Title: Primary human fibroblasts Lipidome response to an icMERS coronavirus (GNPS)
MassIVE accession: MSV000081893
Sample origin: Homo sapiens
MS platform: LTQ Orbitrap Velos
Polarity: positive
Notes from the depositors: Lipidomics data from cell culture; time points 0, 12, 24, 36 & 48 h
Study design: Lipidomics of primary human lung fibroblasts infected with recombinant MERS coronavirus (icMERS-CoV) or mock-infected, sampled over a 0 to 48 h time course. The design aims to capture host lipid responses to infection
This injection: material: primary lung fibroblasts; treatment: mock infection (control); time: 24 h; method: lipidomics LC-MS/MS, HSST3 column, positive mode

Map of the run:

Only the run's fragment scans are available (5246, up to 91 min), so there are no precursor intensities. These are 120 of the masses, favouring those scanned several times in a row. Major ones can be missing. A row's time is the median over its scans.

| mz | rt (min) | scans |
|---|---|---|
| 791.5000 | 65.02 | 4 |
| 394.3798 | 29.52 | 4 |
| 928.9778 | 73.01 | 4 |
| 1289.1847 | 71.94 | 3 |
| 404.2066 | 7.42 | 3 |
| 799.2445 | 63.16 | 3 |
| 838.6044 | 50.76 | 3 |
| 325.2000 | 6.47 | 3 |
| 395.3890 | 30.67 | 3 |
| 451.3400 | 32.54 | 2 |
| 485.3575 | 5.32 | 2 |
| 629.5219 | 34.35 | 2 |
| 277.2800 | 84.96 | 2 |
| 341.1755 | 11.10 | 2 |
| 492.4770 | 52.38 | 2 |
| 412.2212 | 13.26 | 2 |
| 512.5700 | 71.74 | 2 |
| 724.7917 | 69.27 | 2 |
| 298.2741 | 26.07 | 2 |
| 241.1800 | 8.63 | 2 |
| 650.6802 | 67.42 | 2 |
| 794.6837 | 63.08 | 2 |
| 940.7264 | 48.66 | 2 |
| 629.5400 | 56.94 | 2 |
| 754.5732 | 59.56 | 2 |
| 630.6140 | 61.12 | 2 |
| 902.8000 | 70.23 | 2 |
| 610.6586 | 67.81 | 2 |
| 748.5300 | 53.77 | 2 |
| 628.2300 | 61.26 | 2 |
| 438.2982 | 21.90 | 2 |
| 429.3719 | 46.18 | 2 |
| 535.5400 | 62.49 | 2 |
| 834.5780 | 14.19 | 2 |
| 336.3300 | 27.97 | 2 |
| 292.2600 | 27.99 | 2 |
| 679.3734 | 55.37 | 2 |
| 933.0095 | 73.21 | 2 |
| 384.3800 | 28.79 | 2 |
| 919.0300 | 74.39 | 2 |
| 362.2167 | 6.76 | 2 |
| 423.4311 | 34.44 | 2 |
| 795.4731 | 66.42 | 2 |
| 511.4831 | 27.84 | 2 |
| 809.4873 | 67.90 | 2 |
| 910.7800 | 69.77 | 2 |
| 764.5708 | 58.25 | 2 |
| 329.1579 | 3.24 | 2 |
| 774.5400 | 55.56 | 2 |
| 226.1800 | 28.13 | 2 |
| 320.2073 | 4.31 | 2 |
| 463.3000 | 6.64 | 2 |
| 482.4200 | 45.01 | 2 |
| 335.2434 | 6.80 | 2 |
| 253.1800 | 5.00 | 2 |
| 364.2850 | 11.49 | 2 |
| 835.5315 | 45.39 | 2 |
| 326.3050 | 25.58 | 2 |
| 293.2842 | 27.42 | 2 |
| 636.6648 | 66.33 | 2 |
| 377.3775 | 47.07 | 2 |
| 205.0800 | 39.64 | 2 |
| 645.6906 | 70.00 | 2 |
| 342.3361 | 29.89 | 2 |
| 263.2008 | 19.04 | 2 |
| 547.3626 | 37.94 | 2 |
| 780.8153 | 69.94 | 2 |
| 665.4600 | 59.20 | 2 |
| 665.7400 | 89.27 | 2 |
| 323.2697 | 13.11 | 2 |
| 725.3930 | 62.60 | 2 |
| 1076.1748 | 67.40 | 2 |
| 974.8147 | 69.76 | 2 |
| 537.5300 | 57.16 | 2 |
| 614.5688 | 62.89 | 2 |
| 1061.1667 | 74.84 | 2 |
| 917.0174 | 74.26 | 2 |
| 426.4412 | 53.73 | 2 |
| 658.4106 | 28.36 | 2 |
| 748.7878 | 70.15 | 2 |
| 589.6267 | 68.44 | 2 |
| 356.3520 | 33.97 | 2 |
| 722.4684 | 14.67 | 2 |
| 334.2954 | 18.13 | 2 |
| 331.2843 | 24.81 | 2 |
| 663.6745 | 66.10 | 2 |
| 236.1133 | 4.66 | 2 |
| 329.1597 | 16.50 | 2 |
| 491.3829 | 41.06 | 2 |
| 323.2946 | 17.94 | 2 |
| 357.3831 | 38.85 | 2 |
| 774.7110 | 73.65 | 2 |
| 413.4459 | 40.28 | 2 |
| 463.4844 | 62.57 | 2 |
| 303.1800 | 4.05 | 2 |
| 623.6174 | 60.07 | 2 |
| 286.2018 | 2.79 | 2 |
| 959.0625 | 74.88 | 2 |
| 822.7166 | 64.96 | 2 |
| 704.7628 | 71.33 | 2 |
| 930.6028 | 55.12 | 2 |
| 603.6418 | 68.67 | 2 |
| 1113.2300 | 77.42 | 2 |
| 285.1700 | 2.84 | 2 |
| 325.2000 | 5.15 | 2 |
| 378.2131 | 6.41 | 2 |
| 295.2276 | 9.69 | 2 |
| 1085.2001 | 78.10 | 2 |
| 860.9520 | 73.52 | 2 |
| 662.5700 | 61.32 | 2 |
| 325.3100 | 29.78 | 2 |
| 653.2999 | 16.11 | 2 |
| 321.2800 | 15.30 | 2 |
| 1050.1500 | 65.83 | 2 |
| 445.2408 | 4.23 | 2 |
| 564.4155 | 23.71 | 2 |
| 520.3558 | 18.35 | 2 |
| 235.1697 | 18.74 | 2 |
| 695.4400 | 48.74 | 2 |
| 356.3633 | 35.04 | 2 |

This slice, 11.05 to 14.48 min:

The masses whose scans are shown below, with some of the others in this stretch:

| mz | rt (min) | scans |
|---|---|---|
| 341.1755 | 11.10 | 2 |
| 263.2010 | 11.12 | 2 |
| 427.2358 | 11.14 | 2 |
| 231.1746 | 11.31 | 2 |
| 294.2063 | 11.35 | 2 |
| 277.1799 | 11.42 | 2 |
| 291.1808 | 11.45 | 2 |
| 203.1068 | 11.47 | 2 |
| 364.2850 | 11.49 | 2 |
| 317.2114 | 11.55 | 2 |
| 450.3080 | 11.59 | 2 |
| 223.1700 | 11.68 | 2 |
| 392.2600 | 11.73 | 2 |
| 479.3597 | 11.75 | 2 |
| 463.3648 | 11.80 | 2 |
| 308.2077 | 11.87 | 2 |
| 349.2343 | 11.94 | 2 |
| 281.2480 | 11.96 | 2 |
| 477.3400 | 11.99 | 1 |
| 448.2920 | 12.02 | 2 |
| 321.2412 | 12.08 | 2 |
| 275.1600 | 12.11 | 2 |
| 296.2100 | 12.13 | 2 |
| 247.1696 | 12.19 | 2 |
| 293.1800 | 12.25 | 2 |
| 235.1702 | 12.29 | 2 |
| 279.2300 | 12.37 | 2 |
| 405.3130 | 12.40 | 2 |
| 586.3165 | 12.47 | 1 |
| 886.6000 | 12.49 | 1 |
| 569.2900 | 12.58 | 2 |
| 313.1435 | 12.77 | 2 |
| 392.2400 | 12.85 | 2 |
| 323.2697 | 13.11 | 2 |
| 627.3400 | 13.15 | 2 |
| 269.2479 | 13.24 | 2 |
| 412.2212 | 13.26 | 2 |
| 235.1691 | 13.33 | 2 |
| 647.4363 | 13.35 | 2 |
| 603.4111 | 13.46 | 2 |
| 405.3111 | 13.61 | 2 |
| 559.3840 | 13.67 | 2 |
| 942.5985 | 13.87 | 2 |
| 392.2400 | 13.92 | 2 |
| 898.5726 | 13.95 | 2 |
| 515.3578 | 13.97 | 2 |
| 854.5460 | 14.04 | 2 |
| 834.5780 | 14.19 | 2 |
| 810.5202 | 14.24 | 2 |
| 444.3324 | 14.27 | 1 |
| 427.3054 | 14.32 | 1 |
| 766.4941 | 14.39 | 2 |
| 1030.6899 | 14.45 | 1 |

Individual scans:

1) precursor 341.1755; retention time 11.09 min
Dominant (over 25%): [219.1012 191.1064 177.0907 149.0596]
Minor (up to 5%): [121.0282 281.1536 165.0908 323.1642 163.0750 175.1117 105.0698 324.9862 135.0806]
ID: [M+H]+ of C21H24O4; a weak lead is 1,5-bis(4-ethoxyphenyl)pentane-1,5-dione, CCOc1ccc(C(=O)CCCC(=O)c2ccc(OCC)cc2)cc1 or something close to it. Estimated probability 0.51. Likely class: Organooxygen compounds.
Annotated peaks: m/z 219.1012 C13H15O3+ loss of C8H10O; m/z 191.1064 C12H15O2+ loss of C9H10O2; m/z 177.0907 C11H13O2+ loss of C10H12O2; m/z 149.0596 C9H9O2+ loss of C12H16O2
Chance of each structure for C21H24O4 [M+H]+: 1,5-bis(4-ethoxyphenyl)pentane-1,5-dione, CCOc1ccc(C(=O)CCCC(=O)c2ccc(OCC)cc2)cc1: 31%; 1,5-bis(4-hydroxy-3,5-dimethylphenyl)pentane-1,5-dione, Cc1cc(C(=O)CCCC(=O)c2cc(C)c(O)c(C)c2)cc(C)c1O: 6%; something else: 63%

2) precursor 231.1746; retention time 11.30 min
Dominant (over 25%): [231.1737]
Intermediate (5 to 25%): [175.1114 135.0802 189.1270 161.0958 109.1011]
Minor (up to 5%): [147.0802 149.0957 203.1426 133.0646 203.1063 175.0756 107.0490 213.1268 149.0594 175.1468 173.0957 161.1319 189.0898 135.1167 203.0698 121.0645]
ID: The ion is C16H23O+. Estimated probability 0.99.
Annotated peaks: m/z 231.1737 precursor; m/z 203.1426 C14H19O+ loss of C2H4; m/z 189.1270 C13H17O+ loss of C3H6; m/z 175.1468 C13H19+ loss of C3H4O; m/z 175.1114 C12H15O+ loss of C4H8; m/z 173.0957 C12H13O+ loss of C4H10; m/z 161.0958 C11H13O+ loss of C5H10; m/z 149.0957 C10H13O+ loss of C6H10; m/z 147.0802 C10H11O+ loss of C6H12; m/z 135.0802 C9H11O+ loss of C7H12; m/z 133.0646 C9H9O+ loss of C7H14; m/z 109.1011 C8H13+ loss of C8H10O; m/z 107.0490 C7H7O+ loss of C9H16

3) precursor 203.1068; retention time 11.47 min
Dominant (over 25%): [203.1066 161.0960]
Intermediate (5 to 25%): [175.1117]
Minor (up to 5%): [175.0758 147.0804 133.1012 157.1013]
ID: The ion is C13H15O2+. Estimated probability 1.00.
Annotated peaks: m/z 203.1066 precursor; m/z 175.1117 C12H15O+ loss of CO; m/z 161.0960 C11H13O+ loss of C2H2O

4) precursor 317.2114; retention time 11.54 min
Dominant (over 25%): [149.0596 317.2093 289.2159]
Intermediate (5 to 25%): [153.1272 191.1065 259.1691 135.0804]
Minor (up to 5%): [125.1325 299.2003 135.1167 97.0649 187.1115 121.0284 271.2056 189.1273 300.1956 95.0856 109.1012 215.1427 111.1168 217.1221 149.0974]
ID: The ion is C20H29O3+. Estimated probability 0.99.
Annotated peaks: m/z 317.2093 precursor; m/z 299.2003 C20H27O2+ loss of H2O; m/z 289.2159 C19H29O2+ loss of CO; m/z 259.1691 C17H23O2+ loss of C3H6O; m/z 191.1065 C12H15O2+ loss of C8H14O; m/z 153.1272 C10H17O+ loss of C10H12O2; m/z 149.0596 C9H9O2+ loss of C11H20O; m/z 135.1167 C10H15+ loss of C10H14O3; m/z 135.0804 C9H11O+ loss of C11H18O2; m/z 125.1325 C9H17+ loss of C11H12O3; m/z 97.0649 C6H9O+

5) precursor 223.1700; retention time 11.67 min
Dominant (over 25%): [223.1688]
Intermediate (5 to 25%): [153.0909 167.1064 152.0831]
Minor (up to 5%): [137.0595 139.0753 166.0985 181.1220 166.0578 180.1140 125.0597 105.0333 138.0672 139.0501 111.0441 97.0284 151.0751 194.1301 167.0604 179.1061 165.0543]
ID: C14H23O2+; most likely C14H22O2 as [M+H]+. No structure assigned. Estimated probability 0.96.
Annotated peaks: m/z 223.1688 precursor; m/z 181.1220 C11H17O2+ loss of C3H6; m/z 179.1061 C11H15O2+ loss of C3H8; m/z 167.1064 C10H15O2+ loss of C4H8; m/z 153.0909 C9H13O2+ loss of C5H10; m/z 151.0751 C9H11O2+ loss of C5H12; m/z 139.0753 C8H11O2+ loss of C6H12; m/z 137.0595 C8H9O2+ loss of C6H14; m/z 125.0597 C7H9O2+ loss of C7H14; m/z 111.0441 C6H7O2+ loss of C8H16; m/z 105.0333 C7H5O+; m/z 97.0284 C5H5O2+ loss of C9H18

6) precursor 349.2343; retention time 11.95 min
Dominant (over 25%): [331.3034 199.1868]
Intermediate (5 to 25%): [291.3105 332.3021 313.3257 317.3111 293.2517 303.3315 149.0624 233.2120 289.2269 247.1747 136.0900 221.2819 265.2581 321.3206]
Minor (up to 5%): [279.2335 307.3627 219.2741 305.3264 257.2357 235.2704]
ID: Best ion formula, uncertain: C19H34NaO4+. Another ion of the same compound would help confirm this. Much of the strong signal is not assigned to this ion.

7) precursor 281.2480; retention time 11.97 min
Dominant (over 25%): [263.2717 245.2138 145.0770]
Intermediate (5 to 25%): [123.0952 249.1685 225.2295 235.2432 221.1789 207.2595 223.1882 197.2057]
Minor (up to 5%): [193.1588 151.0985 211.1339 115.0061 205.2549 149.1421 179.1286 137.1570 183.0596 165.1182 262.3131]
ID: The ion is C18H33O2+. A better scan would help confirm this. Much of the strong signal is not assigned to this ion.

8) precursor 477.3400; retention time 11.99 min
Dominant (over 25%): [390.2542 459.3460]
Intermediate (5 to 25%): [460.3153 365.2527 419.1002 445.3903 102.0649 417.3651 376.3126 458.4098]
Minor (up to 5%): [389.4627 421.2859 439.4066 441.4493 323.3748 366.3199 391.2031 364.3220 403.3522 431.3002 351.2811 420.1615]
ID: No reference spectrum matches. Formula candidates: C26H45N4O4+, score 0.35. Mass differences fit NH3 to 460.3153. By mass alone: 102.0649 C3H8N3O+.

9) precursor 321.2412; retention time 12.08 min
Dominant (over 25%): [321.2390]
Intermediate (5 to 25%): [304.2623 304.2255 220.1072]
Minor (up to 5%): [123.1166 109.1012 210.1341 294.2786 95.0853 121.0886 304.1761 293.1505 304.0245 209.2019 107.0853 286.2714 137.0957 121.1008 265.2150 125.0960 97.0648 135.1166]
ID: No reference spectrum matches. No formula scored well. By mass alone: 135.1166 C10H15+, 123.1166 C9H15+, 109.1012 C8H13+, 107.0853 C8H11+, 95.0853 C7H11+.

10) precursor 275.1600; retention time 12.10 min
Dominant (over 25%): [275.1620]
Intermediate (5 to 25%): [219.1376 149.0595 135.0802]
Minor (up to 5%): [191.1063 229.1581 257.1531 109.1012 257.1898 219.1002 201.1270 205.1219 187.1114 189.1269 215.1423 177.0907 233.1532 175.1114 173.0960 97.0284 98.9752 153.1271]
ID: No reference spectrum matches. No formula scored well. By mass alone: 109.1012 C8H13+.

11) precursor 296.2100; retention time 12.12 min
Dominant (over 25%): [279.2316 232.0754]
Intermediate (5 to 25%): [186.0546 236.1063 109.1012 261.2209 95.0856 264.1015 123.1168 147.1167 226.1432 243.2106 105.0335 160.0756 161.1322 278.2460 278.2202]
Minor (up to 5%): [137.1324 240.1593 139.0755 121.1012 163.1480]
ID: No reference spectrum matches. No formula scored well. By mass alone: 161.1322 C12H17+, 147.1167 C11H15+, 123.1168 C9H15+, 109.1012 C8H13+, 95.0856 C7H11+.

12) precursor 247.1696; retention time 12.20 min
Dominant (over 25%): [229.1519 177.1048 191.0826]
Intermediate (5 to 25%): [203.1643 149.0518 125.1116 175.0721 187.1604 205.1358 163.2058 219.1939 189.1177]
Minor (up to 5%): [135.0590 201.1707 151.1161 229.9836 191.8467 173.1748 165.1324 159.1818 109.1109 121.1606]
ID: The ion is C16H23O2+. A better scan would help confirm this. Much of the strong signal is not assigned to this ion.

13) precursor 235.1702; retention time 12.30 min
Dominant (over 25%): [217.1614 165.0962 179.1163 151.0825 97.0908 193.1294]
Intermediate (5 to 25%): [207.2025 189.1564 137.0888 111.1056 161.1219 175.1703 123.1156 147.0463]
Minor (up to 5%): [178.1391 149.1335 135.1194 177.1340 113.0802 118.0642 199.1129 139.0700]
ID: The ion is C15H23O2+. A better scan would help confirm this. Much of the strong signal is not assigned to this ion.

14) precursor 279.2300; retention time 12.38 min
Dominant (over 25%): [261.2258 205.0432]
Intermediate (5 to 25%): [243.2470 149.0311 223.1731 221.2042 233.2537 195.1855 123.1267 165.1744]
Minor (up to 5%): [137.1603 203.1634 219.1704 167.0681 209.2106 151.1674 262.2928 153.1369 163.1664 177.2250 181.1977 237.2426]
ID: The ion is C18H31O2+. A better scan would help confirm this. Much of the strong signal is not assigned to this ion.

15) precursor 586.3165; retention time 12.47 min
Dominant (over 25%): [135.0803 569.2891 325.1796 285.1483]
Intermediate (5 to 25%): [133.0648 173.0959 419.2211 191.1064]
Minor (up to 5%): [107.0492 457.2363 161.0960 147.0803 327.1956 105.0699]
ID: The ion is C36H44NO6+. Estimated probability 0.98. Likely class: Benzene and substituted derivatives.
Annotated peaks: m/z 569.2891 C36H41O6+ loss of NH3; m/z 419.2211 C27H31O4+ loss of C9H13NO2; m/z 325.1796 C21H25O3+; m/z 285.1483 C18H21O3+; m/z 191.1064 C12H15O2+; m/z 173.0959 C12H13O+; m/z 135.0803 C9H11O+; m/z 133.0648 C9H9O+

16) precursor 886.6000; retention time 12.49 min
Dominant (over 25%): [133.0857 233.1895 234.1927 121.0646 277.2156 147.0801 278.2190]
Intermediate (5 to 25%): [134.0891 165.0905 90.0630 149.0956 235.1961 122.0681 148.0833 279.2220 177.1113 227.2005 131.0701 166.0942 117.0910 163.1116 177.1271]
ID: Best ion formula, uncertain: C44H86NO16+. What was isolated is the M+2 isotope of that ion. Estimated probability 0.60.

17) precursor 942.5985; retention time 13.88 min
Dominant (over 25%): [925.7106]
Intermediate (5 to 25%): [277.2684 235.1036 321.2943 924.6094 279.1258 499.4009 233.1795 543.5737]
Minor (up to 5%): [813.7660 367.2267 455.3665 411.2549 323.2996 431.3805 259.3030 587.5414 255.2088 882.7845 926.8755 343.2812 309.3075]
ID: The ion is C46H88NO18+. A better scan would help confirm this. Much of the strong signal is not assigned to this ion.

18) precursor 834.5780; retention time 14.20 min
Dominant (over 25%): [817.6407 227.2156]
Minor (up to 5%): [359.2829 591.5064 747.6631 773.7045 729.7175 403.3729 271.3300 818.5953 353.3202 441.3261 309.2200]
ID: Best ion formula, uncertain: C40H84NO16+. A better scan would help confirm this. Much of the strong signal is not assigned to this ion.

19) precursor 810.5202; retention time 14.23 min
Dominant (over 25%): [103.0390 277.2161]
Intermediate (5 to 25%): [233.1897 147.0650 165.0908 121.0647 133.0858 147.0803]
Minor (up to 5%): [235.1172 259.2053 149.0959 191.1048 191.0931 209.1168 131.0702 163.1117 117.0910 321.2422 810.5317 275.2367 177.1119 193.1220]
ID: C40H76NO15+; most likely C40H72O15 as [M+NH4]+. No structure assigned. Estimated probability 0.98. Likely class: Benzene and substituted derivatives.
Annotated peaks: m/z 277.2161 C18H29O2+; m/z 235.1172 C10H19O6+; m/z 233.1897 C16H25O+; m/z 165.0908 C10H13O2+; m/z 147.0803 C10H11O+; m/z 147.0650 C6H11O4+; m/z 133.0858 C6H13O3+; m/z 121.0647 C8H9O+; m/z 103.0390 C4H7O3+
Chance of each structure for C40H72O15 [M+NH4]+: CCCCCCCCc1ccc(OCCOCCOCCOCCOCCOCCOCCOCCOCCOCCOCCOCCOCC(=O)O)cc1: 25%; CC(C)(C)CC(C)(C)c1ccc(OCCOCCOCCOCCOCCOCCOCCOCCOCCOCCOCCOCCOCC(=O)O)cc1 (in silico): 13%; something else: 62%

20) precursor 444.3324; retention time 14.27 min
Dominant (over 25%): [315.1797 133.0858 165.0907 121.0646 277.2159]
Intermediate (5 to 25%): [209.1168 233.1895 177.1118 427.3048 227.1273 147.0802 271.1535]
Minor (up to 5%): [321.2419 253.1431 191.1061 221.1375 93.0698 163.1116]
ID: Tentatively CC(C)(C)CC(C)(C)c1ccc(OCCOCCOCCOCCOCCO)cc1 (C24H42O6, [M+NH4]+). Estimated probability 0.58. Likely class: Benzene and substituted derivatives.
Annotated peaks: m/z 427.3048 C24H43O6+ loss of NH3; m/z 315.1797 C16H27O6+ loss of C8H19N; m/z 271.1535 C14H23O5+ loss of C10H23NO; m/z 233.1895 C16H25O+; m/z 227.1273 C12H19O4+; m/z 209.1168 C12H17O3+; m/z 165.0907 C10H13O2+; m/z 147.0802 C10H11O+; m/z 121.0646 C8H9O+
Chance of each structure for C24H42O6 [M+NH4]+: CC(C)(C)CC(C)(C)c1ccc(OCCOCCOCCOCCOCCO)cc1: 58%; CCCCCC(C)(C)c1ccc(OCCOCCOCCOCCOCCO)cc1: 4%; something else: 38%

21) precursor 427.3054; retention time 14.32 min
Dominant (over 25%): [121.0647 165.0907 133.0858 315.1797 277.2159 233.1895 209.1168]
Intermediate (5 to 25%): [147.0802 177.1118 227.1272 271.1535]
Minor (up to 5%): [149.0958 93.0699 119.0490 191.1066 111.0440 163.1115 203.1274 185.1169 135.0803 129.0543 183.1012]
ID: Elutes with scan 20, and the two masses fit one molecule, C24H42O6, as [M+NH4]+ there and [M+H]+ here. So this ion is probably C24H43O6+.
Annotated peaks: m/z 315.1797 C16H27O6+ loss of C8H16; m/z 277.2159 C18H29O2+ loss of C6H14O4; m/z 271.1535 C14H23O5+ loss of C10H20O; m/z 233.1895 C16H25O+ loss of C8H18O5; m/z 227.1272 C12H19O4+; m/z 209.1168 C12H17O3+; m/z 165.0907 C10H13O2+; m/z 147.0802 C10H11O+; m/z 121.0647 C8H9O+
Chance of each structure for C24H42O6 [M+H]+: CC(C)(C)CC(C)(C)c1ccc(OCCOCCOCCOCCOCCO)cc1: 52%; CCCCCC(C)(C)c1ccc(OCCOCCOCCOCCOCCO)cc1: 4%; something else: 44%

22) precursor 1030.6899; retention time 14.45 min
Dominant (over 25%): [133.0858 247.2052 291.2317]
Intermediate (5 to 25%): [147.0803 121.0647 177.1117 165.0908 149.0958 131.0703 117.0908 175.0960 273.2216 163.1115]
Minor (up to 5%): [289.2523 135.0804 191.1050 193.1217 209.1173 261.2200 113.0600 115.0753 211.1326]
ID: Best ion formula, uncertain: C51H100NO19+. Estimated probability 0.61.
Annotated peaks: m/z 291.2317 C19H31O2+; m/z 289.2523 C20H33O+; m/z 273.2216 C19H29O+; m/z 247.2052 C17H27O+; m/z 193.1217 C12H17O2+; m/z 191.1050 C12H15O2+; m/z 177.1117 C8H17O4+; m/z 175.0960 C8H15O4+; m/z 165.0908 C10H13O2+; m/z 163.1115 C11H15O+; m/z 149.0958 C10H13O+; m/z 147.0803 C10H11O+; m/z 135.0804 C9H11O+; m/z 133.0858 C6H13O3+; m/z 131.0703 C6H11O3+; m/z 121.0647 C8H9O+; m/z 117.0908 C6H13O2+
Chance of each structure for C51H96O19 [M+NH4]+: CCCCCCCCCc1ccc(OCCOCCOCCOCCOCCOCCOCCOCCOCCOCCOCCOCCOCCOCCOCCOCCOCCOCCO)cc1: 42%; something else: 58%

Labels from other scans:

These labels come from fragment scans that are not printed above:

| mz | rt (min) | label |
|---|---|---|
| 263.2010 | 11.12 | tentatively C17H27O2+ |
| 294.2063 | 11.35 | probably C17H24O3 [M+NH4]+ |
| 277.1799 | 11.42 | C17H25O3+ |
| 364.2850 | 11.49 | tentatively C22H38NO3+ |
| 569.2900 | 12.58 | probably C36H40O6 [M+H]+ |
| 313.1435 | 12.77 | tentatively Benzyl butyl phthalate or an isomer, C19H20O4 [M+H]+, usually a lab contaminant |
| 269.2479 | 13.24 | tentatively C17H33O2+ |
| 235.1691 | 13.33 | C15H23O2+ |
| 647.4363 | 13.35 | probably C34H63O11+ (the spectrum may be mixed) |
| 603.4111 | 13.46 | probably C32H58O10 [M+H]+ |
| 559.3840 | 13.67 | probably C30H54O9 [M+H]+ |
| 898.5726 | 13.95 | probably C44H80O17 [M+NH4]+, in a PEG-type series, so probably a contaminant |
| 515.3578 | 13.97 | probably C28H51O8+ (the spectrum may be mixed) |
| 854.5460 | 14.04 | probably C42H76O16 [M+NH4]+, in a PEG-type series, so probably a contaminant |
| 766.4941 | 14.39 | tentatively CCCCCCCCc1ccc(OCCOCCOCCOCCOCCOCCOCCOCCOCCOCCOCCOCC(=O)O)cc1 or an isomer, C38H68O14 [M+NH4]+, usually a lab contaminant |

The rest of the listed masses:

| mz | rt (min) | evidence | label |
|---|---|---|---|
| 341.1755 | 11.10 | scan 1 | tentatively 1,5-bis(4-ethoxyphenyl)pentane-1,5-dione or an isomer, C21H24O4 [M+H]+ |
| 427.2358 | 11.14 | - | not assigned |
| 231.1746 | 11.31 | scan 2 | C16H23O+ |
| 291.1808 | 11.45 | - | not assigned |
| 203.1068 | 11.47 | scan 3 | C13H15O2+ |
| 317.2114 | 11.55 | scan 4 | C20H29O3+ |
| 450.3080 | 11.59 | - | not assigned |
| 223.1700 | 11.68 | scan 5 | probably C14H22O2 [M+H]+ |
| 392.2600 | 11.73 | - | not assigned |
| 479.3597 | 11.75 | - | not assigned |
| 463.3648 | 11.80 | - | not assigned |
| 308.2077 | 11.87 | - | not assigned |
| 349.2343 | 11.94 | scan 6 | tentatively C19H34NaO4+ (the spectrum may be mixed) |
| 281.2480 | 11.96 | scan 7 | probably C18H33O2+ (the spectrum may be mixed) |
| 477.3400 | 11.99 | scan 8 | not assigned |
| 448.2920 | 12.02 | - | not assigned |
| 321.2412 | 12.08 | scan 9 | not assigned |
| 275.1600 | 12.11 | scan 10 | not assigned |
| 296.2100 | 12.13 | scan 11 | not assigned |
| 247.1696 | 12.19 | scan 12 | probably C16H23O2+ (the spectrum may be mixed) |
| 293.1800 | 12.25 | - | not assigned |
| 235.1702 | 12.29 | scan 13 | probably C15H23O2+ (the spectrum may be mixed) |
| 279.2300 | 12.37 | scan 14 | probably C18H31O2+ (the spectrum may be mixed) |
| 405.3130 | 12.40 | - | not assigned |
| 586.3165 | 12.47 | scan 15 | C36H44NO6+ |
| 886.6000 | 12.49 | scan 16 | perhaps an isotope peak of C44H86NO16+ |
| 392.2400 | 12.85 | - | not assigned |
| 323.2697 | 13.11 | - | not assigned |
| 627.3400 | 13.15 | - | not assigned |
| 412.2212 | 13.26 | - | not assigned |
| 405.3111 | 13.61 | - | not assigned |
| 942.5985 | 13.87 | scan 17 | probably C46H88NO18+ (the spectrum may be mixed), in a PEG-type series, so probably a contaminant |
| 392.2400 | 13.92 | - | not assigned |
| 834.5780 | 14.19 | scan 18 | tentatively C40H84NO16+ (the spectrum may be mixed) |
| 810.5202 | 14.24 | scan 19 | probably C40H72O15 [M+NH4]+, in a PEG-type series, so probably a contaminant |
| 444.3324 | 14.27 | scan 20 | tentatively CC(C)(C)CC(C)(C)c1ccc(OCCOCCOCCOCCOCCO)cc1, C24H42O6 [M+NH4]+, usually a lab contaminant |
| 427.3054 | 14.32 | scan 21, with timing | probably [M+H]+ of the molecule that gives 444.3324 (tentatively CC(C)(C)CC(C)(C)c1ccc(OCCOCCOCCOCCOCCO)cc1), usually a lab contaminant |
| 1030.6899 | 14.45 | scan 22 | tentatively C51H100NO19+ |

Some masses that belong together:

- At 14.27 min, 2 masses probably come from one molecule, tentatively CC(C)(C)CC(C)(C)c1ccc(OCCOCCOCCOCCOCCO)cc1 (C24H42O6), usually a lab contaminant: 444.3324 [M+NH4]+ and 427.3054 [M+H]+.